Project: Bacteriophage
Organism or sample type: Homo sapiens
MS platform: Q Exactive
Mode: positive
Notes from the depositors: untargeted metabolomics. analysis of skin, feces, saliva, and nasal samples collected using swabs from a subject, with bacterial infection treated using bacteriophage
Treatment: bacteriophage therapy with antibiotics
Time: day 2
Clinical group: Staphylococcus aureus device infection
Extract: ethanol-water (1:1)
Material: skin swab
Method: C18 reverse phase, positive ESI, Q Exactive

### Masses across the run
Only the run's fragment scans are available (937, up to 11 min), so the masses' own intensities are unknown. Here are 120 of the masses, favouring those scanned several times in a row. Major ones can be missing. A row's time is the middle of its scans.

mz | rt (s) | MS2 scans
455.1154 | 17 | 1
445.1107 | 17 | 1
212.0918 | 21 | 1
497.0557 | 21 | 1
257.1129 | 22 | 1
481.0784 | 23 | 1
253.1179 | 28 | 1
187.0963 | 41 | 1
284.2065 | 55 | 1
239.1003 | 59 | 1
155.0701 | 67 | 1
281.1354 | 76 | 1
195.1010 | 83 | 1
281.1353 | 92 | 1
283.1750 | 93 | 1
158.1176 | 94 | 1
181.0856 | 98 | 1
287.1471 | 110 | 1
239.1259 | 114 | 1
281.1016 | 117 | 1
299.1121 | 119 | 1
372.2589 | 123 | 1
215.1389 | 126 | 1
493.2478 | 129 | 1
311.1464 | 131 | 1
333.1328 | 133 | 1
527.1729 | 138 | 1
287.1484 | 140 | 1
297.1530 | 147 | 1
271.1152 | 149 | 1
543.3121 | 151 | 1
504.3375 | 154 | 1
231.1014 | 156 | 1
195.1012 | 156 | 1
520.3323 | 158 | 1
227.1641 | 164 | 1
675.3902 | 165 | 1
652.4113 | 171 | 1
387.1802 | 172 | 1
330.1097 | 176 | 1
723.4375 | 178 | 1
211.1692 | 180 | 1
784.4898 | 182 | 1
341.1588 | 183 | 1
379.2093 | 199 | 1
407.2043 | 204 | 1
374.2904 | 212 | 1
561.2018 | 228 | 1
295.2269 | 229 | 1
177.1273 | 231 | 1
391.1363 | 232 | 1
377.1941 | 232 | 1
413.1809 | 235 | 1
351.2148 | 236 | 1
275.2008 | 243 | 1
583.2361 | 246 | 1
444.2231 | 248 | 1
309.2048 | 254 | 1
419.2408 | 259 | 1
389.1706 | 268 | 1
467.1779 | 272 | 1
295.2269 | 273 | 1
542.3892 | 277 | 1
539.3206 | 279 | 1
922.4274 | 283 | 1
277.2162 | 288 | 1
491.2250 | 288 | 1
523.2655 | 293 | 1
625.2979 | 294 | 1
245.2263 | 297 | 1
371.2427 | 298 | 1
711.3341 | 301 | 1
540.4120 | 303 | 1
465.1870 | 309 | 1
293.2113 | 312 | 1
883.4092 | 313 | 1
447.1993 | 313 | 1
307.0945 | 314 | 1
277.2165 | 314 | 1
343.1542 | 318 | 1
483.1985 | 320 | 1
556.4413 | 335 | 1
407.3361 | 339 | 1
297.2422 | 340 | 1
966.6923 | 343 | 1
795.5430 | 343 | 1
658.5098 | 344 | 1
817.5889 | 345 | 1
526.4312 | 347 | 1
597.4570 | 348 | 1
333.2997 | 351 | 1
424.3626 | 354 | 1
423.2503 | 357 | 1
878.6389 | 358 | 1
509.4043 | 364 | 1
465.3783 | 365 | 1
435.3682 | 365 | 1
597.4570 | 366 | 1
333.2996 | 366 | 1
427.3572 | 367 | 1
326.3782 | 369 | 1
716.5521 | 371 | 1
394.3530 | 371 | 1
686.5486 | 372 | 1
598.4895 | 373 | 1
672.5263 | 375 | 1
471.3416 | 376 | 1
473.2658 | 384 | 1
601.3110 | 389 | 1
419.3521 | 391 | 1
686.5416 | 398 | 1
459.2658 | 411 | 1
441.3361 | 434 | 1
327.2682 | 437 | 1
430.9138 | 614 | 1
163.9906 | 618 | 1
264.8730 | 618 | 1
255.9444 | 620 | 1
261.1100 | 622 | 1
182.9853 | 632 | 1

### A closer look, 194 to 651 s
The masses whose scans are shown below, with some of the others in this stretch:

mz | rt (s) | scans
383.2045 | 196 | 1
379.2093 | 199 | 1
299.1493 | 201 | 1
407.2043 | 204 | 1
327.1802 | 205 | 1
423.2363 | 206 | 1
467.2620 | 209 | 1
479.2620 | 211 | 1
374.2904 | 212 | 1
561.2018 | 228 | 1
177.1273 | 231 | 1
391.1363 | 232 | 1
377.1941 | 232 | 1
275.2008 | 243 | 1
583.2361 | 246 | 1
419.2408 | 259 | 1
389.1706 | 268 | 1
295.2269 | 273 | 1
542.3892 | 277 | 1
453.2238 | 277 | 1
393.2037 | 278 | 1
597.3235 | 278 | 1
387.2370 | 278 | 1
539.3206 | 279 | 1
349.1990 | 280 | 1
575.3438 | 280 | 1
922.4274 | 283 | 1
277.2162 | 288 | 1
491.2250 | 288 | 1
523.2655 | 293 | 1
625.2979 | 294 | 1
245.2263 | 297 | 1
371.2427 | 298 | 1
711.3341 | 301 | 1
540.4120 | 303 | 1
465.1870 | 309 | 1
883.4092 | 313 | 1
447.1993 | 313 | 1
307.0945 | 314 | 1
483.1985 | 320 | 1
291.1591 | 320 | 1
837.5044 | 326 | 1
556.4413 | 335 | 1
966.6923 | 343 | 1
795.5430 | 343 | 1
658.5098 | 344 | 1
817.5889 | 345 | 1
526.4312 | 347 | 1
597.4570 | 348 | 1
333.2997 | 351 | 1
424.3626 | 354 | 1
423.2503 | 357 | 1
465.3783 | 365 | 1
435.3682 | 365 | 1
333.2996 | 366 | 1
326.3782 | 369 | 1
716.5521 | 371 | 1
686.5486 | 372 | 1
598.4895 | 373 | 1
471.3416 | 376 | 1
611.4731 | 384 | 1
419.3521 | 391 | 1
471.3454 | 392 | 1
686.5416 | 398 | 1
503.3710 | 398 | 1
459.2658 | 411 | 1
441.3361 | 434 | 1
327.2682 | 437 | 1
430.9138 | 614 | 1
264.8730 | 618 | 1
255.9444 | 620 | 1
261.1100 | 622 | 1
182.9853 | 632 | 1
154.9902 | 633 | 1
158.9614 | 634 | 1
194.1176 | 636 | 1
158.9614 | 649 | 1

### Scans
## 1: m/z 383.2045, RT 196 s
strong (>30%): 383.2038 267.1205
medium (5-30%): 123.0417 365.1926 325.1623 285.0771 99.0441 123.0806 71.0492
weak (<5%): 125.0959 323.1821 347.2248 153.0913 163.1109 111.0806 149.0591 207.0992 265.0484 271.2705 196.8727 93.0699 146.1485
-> Best ion formula, uncertain: C18H32NaO7+. Estimated probability 0.61.
Assigned peaks: 71.0492: C4H7O+; 93.0699: C7H9+; 99.0441: C5H7O2+; 111.0806: C7H11O+; 123.0417: C5H8NaO2+; 123.0806: C8H11O+; 125.0959: C8H13O+; 149.0591: C9H9O2+; 153.0913: C9H13O2+; 163.1109: C11H15O+; 207.0992: C10H16NaO3+ (C8H16O4 lost); 267.1205: C12H20NaO5+ (C6H12O2 lost); 323.1821: C16H28NaO5+ (C2H4O2 lost); 325.1623: C15H26NaO6+ (C3H6O lost); 365.1926: C18H30NaO6+ (H2O lost); 383.2038: C18H32NaO7+ (precursor)

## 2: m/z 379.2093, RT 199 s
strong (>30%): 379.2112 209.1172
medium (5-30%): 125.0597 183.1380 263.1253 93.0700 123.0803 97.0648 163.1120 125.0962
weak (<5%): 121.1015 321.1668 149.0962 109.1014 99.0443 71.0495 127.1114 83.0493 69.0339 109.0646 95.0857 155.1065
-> Best ion formula, uncertain: C19H32NaO6+. This scan alone may not settle the call. Estimated probability 0.81.
Assigned peaks: 69.0339: C4H5O+; 71.0495: C4H7O+; 83.0493: C5H7O+; 93.0700: C7H9+; 95.0857: C7H11+; 97.0648: C6H9O+; 99.0443: C5H7O2+; 109.0646: C7H9O+; 109.1014: C8H13+; 121.1015: C9H13+; 123.0803: C8H11O+; 125.0597: C7H9O2+; 125.0962: C8H13O+; 127.1114: C8H15O+; 149.0962: C10H13O+; 155.1065: C9H15O2+; 163.1120: C11H15O+; 183.1380: C11H19O2+ (C8H13NaO4 lost); 209.1172: C12H17O3+ (C7H15NaO3 lost); 263.1253: C13H20NaO4+ (C6H12O2 lost); 321.1668: C16H26NaO5+ (C3H6O lost); 379.2112: C19H32NaO6+ (precursor)

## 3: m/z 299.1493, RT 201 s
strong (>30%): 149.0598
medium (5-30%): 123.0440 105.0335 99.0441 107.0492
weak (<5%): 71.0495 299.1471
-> [M+H]+ of C15H22O6; best candidate, uncertain: 2-[2-[2-(2-hydroxyethoxy)ethoxy]ethoxy]ethyl benzoate, O=C(OCCOCCOCCOCCO)c1ccccc1. Estimated probability 0.65.
Candidates for C15H22O6 [M+H]+, with the chance of each: 2-[2-[2-(2-hydroxyethoxy)ethoxy]ethoxy]ethyl benzoate, O=C(OCCOCCOCCOCCO)c1ccccc1 0.65; other 0.35
Assigned peaks: 71.0495: C4H7O+; 99.0441: C5H7O2+; 105.0335: C7H5O+ (C8H18O5 lost); 107.0492: C7H7O+ (C8H16O5 lost); 123.0440: C7H7O2+ (C8H16O4 lost); 149.0598: C9H9O2+ (C6H14O4 lost); 299.1471: C15H23O6+ (precursor)

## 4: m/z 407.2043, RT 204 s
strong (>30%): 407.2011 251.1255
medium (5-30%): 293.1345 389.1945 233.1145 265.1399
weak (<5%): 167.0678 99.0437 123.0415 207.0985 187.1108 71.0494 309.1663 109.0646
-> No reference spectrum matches. Candidate ion formulas, none certain: C20H32NaO7+ 0.72. If right, neutral C20H32O7, [M+Na]+. Under C20H32NaO7+: peaks explained: 389.1945 C20H30NaO6+, 251.1255 C12H20NaO4+, 233.1145 C12H18NaO3+, 167.0678 C7H12NaO3+, 123.0415 C5H8NaO2+, 99.0437 C5H7O2+. Losses from the precursor: H2O to 389.1945.

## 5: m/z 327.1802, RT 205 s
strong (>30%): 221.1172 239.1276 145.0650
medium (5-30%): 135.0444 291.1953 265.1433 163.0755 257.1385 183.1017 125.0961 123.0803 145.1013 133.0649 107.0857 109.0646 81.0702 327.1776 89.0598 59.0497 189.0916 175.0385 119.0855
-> Ion C17H27O6+, likely [M+H]+ of C17H26O6; structure open. Estimated probability 0.80.
Assigned peaks: 59.0497: C3H7O+; 81.0702: C6H9+; 89.0598: C4H9O2+; 107.0857: C8H11+; 109.0646: C7H9O+; 119.0855: C9H11+; 123.0803: C8H11O+; 125.0961: C8H13O+; 133.0649: C9H9O+ (C8H18O5 lost); 135.0444: C8H7O2+ (C9H20O4 lost); 145.0650: C10H9O+; 145.1013: C11H13+ (C6H14O6 lost); 163.0755: C10H11O2+ (C7H16O4 lost); 175.0385: C10H7O3+; 183.1017: C10H15O3+ (C7H12O3 lost); 221.1172: C13H17O3+ (C4H10O3 lost); 239.1276: C13H19O4+ (C4H8O2 lost); 257.1385: C13H21O5+ (C4H6O lost); 265.1433: C15H21O4+ (C2H6O2 lost); 327.1776: C17H27O6+ (precursor)

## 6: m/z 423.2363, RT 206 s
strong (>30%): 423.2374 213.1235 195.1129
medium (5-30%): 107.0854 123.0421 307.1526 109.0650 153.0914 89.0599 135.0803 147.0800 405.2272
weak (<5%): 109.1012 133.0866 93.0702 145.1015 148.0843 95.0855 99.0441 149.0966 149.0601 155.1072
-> Best ion formula, uncertain: C21H36NaO7+. This scan alone may not settle the call.

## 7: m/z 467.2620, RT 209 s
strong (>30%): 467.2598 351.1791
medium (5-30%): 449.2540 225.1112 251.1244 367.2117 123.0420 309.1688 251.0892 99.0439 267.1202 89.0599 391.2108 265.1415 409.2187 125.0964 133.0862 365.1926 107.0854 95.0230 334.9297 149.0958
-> Ion C23H40NaO8+, likely [M+Na]+ of C23H40O8; structure open. Estimated probability 0.77.
Assigned peaks: 89.0599: C4H9O2+; 99.0439: C5H7O2+; 107.0854: C8H11+; 123.0420: C5H8NaO2+; 125.0964: C8H13O+; 133.0862: C6H13O3+; 149.0958: C10H13O+; 251.0892: C11H16NaO5+; 265.1415: C13H22NaO4+; 267.1202: C12H20NaO5+; 309.1688: C17H25O5+; 351.1791: C17H28NaO6+ (C6H12O2 lost); 365.1926: C18H30NaO6+ (C5H10O2 lost); 367.2117: C20H31O6+; 409.2187: C20H34NaO7+ (C3H6O lost); 467.2598: C23H40NaO8+ (precursor)

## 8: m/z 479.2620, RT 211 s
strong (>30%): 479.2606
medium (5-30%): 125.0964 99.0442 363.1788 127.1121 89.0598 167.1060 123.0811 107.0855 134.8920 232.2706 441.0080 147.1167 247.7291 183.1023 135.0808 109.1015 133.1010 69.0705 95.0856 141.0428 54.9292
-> Best ion formula, uncertain: C24H40NaO8+. This scan alone may not settle the call. Estimated probability 0.77.
Assigned peaks: 69.0705: C5H9+; 89.0598: C4H9O2+; 95.0856: C7H11+; 99.0442: C5H7O2+; 107.0855: C8H11+; 109.1015: C8H13+; 123.0811: C8H11O+; 125.0964: C8H13O+; 127.1121: C8H15O+; 133.1010: C10H13+; 135.0808: C9H11O+; 147.1167: C11H15+; 167.1060: C10H15O2+; 183.1023: C10H15O3+; 363.1788: C18H28NaO6+ (C6H12O2 lost); 479.2606: C24H40NaO8+ (precursor)

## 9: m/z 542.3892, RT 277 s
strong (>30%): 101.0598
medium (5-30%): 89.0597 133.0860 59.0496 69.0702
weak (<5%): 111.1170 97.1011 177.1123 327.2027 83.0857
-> Ion C26H56NO10+, likely [M+NH4]+ of C26H52O10; structure open. Estimated probability 0.81. Likely class: Carboxylic acids and derivatives.
Candidates for C26H52O10 [M+NH4]+, with the chance of each: CC(=O)OCC(C)OCC(C)OCC(C)OCC(C)OCC(C)OCC(C)OCC(C)OCC(C)O (in silico) 0.15; CC(=O)OCCCOCCCOCCCOCCCOCCCOCCCOCCCOCCCO 0.09; CC(=O)OC(C)COC(C)COC(C)COC(C)COC(C)COC(C)COC(C)COC(C)CO (in silico) 0.03; other 0.73
Assigned peaks: 59.0496: C3H7O+; 69.0702: C5H9+; 89.0597: C4H9O2+; 101.0598: C5H9O2+; 111.1170: C8H15+; 133.0860: C6H13O3+

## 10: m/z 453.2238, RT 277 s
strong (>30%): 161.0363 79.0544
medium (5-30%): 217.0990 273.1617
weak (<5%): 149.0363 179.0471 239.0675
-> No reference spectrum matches. Candidate ion formulas, none certain: C20H38O9P+ 0.28. Low-mass fragments fit 79.0544 C6H7+.

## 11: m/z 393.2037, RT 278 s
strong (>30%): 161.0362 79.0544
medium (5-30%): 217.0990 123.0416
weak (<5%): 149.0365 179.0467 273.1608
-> Best ion formula, uncertain: C20H34KO5+. Another ion of the same compound would help confirm this. Estimated probability 0.57.
Assigned peaks: 79.0544: C6H7+; 149.0365: C7H10KO+; 161.0362: C8H10KO+; 179.0467: C8H12KO2+; 217.0990: C12H18KO+ (C8H16O4 lost)

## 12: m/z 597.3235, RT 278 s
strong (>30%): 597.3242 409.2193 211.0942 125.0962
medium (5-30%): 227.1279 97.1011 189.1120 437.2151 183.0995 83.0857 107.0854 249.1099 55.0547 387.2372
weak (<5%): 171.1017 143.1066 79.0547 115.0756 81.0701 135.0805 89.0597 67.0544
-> Best ion formula, uncertain: C29H50NaO11+.
Assigned peaks: 55.0547: C4H7+; 67.0544: C5H7+; 79.0547: C6H7+; 81.0701: C6H9+; 83.0857: C6H11+; 89.0597: C4H9O2+; 97.1011: C7H13+; 107.0854: C8H11+; 115.0756: C6H11O2+; 125.0962: C8H13O+; 135.0805: C9H11O+; 143.1066: C8H15O2+; 171.1017: C9H15O3+; 183.0995: C8H16NaO3+; 189.1120: C9H17O4+; 211.0942: C9H16NaO4+; 227.1279: C12H19O4+; 249.1099: C12H18NaO4+; 387.2372: C20H35O7+; 409.2193: C20H34NaO7+ (C9H16O4 lost); 437.2151: C21H34NaO8+ (C8H16O3 lost); 597.3242: C29H50NaO11+ (precursor)

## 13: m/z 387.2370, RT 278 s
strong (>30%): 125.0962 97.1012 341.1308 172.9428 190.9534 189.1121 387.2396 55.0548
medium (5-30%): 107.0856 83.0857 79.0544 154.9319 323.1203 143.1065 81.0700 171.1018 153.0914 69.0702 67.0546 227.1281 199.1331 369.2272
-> The ion is C20H35O7+. This scan alone may not settle the call. Estimated probability 0.96.
Assigned peaks: 55.0548: C4H7+; 67.0546: C5H7+; 69.0702: C5H9+; 79.0544: C6H7+; 81.0700: C6H9+; 83.0857: C6H11+; 97.1012: C7H13+; 107.0856: C8H11+; 125.0962: C8H13O+; 143.1065: C8H15O2+; 153.0914: C9H13O2+; 171.1018: C9H15O3+; 189.1121: C9H17O4+ (C11H18O3 lost); 199.1331: C11H19O3+ (C9H16O4 lost); 227.1281: C12H19O4+ (C8H16O3 lost); 369.2272: C20H33O6+ (H2O lost); 387.2396: C20H35O7+ (precursor)

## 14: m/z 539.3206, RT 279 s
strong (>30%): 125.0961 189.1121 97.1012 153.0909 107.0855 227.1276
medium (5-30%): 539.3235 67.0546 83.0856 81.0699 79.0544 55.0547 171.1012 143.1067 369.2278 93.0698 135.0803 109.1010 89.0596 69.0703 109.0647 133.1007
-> Best ion formula, uncertain: C29H47O9+. Another ion of the same compound would help confirm this. Estimated probability 0.88.
Assigned peaks: 55.0547: C4H7+; 67.0546: C5H7+; 69.0703: C5H9+; 79.0544: C6H7+; 81.0699: C6H9+; 83.0856: C6H11+; 89.0596: C4H9O2+; 93.0698: C7H9+; 97.1012: C7H13+; 107.0855: C8H11+; 109.0647: C7H9O+; 109.1010: C8H13+; 125.0961: C8H13O+; 133.1007: C10H13+; 135.0803: C9H11O+; 143.1067: C8H15O2+; 153.0909: C9H13O2+; 171.1012: C9H15O3+; 189.1121: C9H17O4+; 227.1276: C12H19O4+; 369.2278: C20H33O6+ (C9H14O3 lost); 539.3235: C29H47O9+ (precursor)

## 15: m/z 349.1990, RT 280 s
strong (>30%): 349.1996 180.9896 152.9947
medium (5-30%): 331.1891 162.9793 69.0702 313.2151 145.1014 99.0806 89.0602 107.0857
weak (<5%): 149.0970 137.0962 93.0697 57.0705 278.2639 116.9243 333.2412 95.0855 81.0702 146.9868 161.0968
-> Ion C18H30NaO5+, likely [M+Na]+ of C18H30O5; structure open.

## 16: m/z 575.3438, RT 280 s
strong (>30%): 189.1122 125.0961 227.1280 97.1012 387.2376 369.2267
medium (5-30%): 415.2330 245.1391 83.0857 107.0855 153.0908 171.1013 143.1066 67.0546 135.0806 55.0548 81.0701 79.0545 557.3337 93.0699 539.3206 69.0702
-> Best ion formula, uncertain: C29H51O11+.
Assigned peaks: 55.0548: C4H7+; 67.0546: C5H7+; 69.0702: C5H9+; 79.0545: C6H7+; 81.0701: C6H9+; 83.0857: C6H11+; 93.0699: C7H9+; 97.1012: C7H13+; 107.0855: C8H11+; 125.0961: C8H13O+; 135.0806: C9H11O+; 143.1066: C8H15O2+; 153.0908: C9H13O2+; 171.1013: C9H15O3+; 189.1122: C9H17O4+; 227.1280: C12H19O4+; 245.1391: C12H21O5+; 369.2267: C20H33O6+; 387.2376: C20H35O7+ (C9H16O4 lost); 415.2330: C21H35O8+ (C8H16O3 lost); 539.3206: C29H47O9+ (2 H2O lost); 557.3337: C29H49O10+ (H2O lost)

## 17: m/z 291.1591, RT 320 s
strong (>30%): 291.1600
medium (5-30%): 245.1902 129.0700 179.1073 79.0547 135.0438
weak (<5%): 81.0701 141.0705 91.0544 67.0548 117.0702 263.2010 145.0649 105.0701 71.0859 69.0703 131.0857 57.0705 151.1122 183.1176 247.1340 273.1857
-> Best ion formula, uncertain: C17H23O4+. Estimated probability 0.63.
Assigned peaks: 57.0705: C4H9+; 67.0548: C5H7+; 69.0703: C5H9+; 71.0859: C5H11+; 79.0547: C6H7+; 81.0701: C6H9+; 91.0544: C7H7+; 105.0701: C8H9+ (C9H14O4 lost); 117.0702: C9H9+ (C8H14O4 lost); 129.0700: C10H9+ (C7H14O4 lost); 131.0857: C10H11+ (C7H12O4 lost); 135.0438: C8H7O2+ (C9H16O2 lost); 141.0705: C11H9+ (C6H14O4 lost); 145.0649: C10H9O+ (C7H14O3 lost); 151.1122: C10H15O+ (C7H8O3 lost); 179.1073: C11H15O2+ (C6H8O2 lost); 183.1176: C14H15+ (C3H8O4 lost); 291.1600: C17H23O4+ (precursor)

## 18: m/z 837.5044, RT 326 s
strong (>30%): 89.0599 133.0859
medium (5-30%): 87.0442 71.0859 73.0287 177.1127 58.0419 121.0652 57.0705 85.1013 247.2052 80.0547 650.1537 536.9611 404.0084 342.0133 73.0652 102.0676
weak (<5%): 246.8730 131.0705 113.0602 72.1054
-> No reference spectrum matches. No formula scored well. Low-mass fragments fit 133.0859 C6H13O3+, 121.0652 C8H9O+, 89.0599 C4H9O2+, 87.0442 C4H7O2+, 85.1013 C6H13+, 73.0652 C4H9O+, 73.0287 C3H5O2+, 71.0859 C5H11+, 57.0705 C4H9+.

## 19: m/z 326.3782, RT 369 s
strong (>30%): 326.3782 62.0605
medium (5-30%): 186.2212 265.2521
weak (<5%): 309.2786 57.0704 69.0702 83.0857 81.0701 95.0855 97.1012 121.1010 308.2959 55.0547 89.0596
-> Best ion formula, uncertain: C22H48N+. The call may need more than this one scan.

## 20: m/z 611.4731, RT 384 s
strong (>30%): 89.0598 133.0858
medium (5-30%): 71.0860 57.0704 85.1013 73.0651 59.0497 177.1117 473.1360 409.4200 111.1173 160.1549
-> Tentatively CCCCCCCCCCCCCCOCCOCCOCCOCCOCCOCCOCCOCCOCCO or a related isomer (C32H66O10, [M+H]+). Estimated probability 0.55. Likely class: Organooxygen compounds.
Assigned peaks: 57.0704: C4H9+; 59.0497: C3H7O+; 71.0860: C5H11+; 73.0651: C4H9O+; 85.1013: C6H13+; 89.0598: C4H9O2+; 111.1173: C8H15+; 133.0858: C6H13O3+; 177.1117: C8H17O4+

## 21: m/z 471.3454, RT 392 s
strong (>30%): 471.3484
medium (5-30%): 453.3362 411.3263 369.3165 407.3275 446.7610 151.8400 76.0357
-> The ion is C30H47O4+. This scan alone may not settle the call. Estimated probability 0.97.
Candidates for C30H46O4 [M+H]+, with the chance of each: CC1OC(=O)CCC2C1(C)CCC1C2(C)CCC23C(=O)OC(CC4(C)CCC(C)(C)CC42)C13C 0.14; CC1(C)CCC2(C)CCC3(C)C(=CC4OC(=O)CC5(C)C(C(C)(C)C(=O)O)CCC3(C)C45)C2C1 0.05; CC(C)CCCC1(C)OC(=O)C23C(=O)C=C4C(CCC5C4(C)CCC(O)C5(C)C)C2(C)CCC13 0.03; other 0.78
Assigned peaks: 369.3165: C26H41O+ (C4H6O3 lost); 411.3263: C28H43O2+ (C2H4O2 lost); 453.3362: C30H45O3+ (H2O lost); 471.3484: C30H47O4+ (precursor)

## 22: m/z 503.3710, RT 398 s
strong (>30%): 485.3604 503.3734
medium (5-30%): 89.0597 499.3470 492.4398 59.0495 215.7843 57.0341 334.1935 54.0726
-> Ion C29H52NaO5+, likely [M+Na]+ of C29H52O5; structure open. This scan alone may not settle the call. Estimated probability 0.74.
Assigned peaks: 57.0341: C3H5O+; 59.0495: C3H7O+; 485.3604: C29H50NaO4+ (H2O lost); 503.3734: C29H52NaO5+ (precursor)

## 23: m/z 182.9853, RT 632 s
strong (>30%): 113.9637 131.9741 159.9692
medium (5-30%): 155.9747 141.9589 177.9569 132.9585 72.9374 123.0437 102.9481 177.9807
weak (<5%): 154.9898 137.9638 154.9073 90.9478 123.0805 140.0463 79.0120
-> Reads as inorganic or metal-containing ion. Estimated probability 0.80.

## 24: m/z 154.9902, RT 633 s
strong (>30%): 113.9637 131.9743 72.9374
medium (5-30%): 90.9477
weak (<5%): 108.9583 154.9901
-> Reads as inorganic or metal-containing ion. Estimated probability 0.80.

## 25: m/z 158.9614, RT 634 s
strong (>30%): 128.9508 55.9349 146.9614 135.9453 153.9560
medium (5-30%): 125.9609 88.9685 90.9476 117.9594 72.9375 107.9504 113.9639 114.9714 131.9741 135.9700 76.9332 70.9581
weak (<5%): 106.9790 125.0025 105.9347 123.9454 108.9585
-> Reads as salt cluster ion. Estimated probability 0.80.

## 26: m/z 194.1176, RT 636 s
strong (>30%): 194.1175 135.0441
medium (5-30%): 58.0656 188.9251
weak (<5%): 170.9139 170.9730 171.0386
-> Tentatively (4-carboxyphenyl)methyl-trimethylazanium, C[N+](C)(C)Cc1ccc(C(=O)O)cc1 or a related isomer (C11H16NO2, [M]+). Estimated probability 0.52.
Candidates for C11H16NO2 [M]+, with the chance of each: (4-carboxyphenyl)methyl-trimethylazanium, C[N+](C)(C)Cc1ccc(C(=O)O)cc1 0.34; (3-carboxyphenyl)methyl-trimethylazanium, C[N+](C)(C)Cc1cccc(C(=O)O)c1 0.06; other 0.60
Assigned peaks: 58.0656: C3H8N+ (C8H8O2 lost); 135.0441: C8H7O2+ (C3H9N lost); 194.1175: C11H16NO2+ (precursor)

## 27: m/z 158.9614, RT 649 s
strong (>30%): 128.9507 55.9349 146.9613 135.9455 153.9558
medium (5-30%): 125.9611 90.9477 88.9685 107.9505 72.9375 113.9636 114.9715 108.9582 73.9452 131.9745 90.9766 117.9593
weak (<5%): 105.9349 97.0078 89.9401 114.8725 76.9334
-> Reads as salt cluster ion. Estimated probability 0.80.

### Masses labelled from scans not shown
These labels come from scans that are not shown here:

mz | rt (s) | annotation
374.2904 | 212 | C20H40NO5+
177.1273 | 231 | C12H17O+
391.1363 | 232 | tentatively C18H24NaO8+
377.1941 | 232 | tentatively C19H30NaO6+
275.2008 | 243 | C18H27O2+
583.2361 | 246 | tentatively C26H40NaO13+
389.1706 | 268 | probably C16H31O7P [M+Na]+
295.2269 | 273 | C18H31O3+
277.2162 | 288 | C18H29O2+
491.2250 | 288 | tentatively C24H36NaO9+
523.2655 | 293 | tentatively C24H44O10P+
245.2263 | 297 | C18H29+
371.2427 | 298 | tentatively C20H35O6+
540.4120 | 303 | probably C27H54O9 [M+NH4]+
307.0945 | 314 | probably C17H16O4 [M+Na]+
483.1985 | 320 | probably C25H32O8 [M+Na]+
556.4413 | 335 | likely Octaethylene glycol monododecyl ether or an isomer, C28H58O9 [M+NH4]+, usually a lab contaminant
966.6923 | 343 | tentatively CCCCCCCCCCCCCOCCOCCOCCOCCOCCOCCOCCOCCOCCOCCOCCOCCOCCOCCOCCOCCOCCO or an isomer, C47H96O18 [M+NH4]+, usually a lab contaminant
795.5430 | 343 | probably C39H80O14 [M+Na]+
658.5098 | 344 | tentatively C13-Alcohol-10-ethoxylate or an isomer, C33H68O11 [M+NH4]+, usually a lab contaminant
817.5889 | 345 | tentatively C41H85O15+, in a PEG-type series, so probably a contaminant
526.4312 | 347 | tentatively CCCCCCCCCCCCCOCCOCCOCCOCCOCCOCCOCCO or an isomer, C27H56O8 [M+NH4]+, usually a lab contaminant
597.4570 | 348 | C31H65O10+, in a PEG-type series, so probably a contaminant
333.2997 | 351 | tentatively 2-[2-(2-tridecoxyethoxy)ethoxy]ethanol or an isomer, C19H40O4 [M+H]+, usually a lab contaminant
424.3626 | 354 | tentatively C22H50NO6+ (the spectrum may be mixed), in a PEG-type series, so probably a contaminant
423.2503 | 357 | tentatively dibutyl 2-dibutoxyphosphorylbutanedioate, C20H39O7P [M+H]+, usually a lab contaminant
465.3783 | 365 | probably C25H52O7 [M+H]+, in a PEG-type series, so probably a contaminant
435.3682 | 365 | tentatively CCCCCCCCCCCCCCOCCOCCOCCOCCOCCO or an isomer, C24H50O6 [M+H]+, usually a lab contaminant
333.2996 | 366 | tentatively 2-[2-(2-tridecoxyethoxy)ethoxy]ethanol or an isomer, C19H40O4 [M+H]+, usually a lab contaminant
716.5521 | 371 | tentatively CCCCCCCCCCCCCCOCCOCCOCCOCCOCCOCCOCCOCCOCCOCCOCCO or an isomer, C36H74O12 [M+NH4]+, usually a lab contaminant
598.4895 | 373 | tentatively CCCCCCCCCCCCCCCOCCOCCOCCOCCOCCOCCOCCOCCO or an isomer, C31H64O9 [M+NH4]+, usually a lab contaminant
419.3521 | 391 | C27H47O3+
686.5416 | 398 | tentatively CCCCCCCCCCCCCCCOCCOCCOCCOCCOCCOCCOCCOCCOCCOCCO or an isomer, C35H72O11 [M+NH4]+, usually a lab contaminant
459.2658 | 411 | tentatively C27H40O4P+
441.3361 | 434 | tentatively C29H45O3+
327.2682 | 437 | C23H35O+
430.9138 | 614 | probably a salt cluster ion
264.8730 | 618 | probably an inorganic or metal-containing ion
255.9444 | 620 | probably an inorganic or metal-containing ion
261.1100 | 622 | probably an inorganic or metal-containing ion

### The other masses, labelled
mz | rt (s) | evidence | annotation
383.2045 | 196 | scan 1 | tentatively C18H32NaO7+
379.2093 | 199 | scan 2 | tentatively C19H32NaO6+
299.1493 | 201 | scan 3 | tentatively 2-[2-[2-(2-hydroxyethoxy)ethoxy]ethoxy]ethyl benzoate, C15H22O6 [M+H]+, usually a lab contaminant
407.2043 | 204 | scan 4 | unassigned
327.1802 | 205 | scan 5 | probably C17H26O6 [M+H]+
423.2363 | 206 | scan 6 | tentatively C21H36NaO7+
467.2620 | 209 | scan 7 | probably C23H40O8 [M+Na]+
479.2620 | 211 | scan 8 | tentatively C24H40NaO8+
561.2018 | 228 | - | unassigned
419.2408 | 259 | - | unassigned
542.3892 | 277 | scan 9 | probably C26H52O10 [M+NH4]+
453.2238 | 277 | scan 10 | unassigned
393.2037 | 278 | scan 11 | tentatively C20H34KO5+
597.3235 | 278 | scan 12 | tentatively C29H50NaO11+
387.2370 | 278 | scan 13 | probably C20H35O7+
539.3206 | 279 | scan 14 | tentatively C29H47O9+
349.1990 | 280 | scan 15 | probably C18H30O5 [M+Na]+
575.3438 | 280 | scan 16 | tentatively C29H51O11+
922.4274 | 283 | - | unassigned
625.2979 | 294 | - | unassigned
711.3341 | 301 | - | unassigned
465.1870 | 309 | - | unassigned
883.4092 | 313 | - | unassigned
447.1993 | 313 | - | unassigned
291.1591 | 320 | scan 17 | tentatively C17H23O4+
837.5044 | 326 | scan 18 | unassigned
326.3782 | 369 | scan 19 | tentatively C22H48N+
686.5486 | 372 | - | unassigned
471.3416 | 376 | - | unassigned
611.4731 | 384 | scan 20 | tentatively CCCCCCCCCCCCCCOCCOCCOCCOCCOCCOCCOCCOCCOCCO or an isomer, C32H66O10 [M+H]+, usually a lab contaminant
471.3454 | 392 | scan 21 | probably C30H47O4+
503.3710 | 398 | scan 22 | probably C29H52O5 [M+Na]+
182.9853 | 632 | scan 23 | probably an inorganic or metal-containing ion
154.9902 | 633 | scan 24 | probably an inorganic or metal-containing ion
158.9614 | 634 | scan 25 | probably a salt cluster ion
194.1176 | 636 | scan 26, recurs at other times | tentatively (4-carboxyphenyl)methyl-trimethylazanium or an isomer, C11H16NO2 [M]+, usually a lab contaminant (perhaps background, or a peak's tail)
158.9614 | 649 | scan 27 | probably a salt cluster ion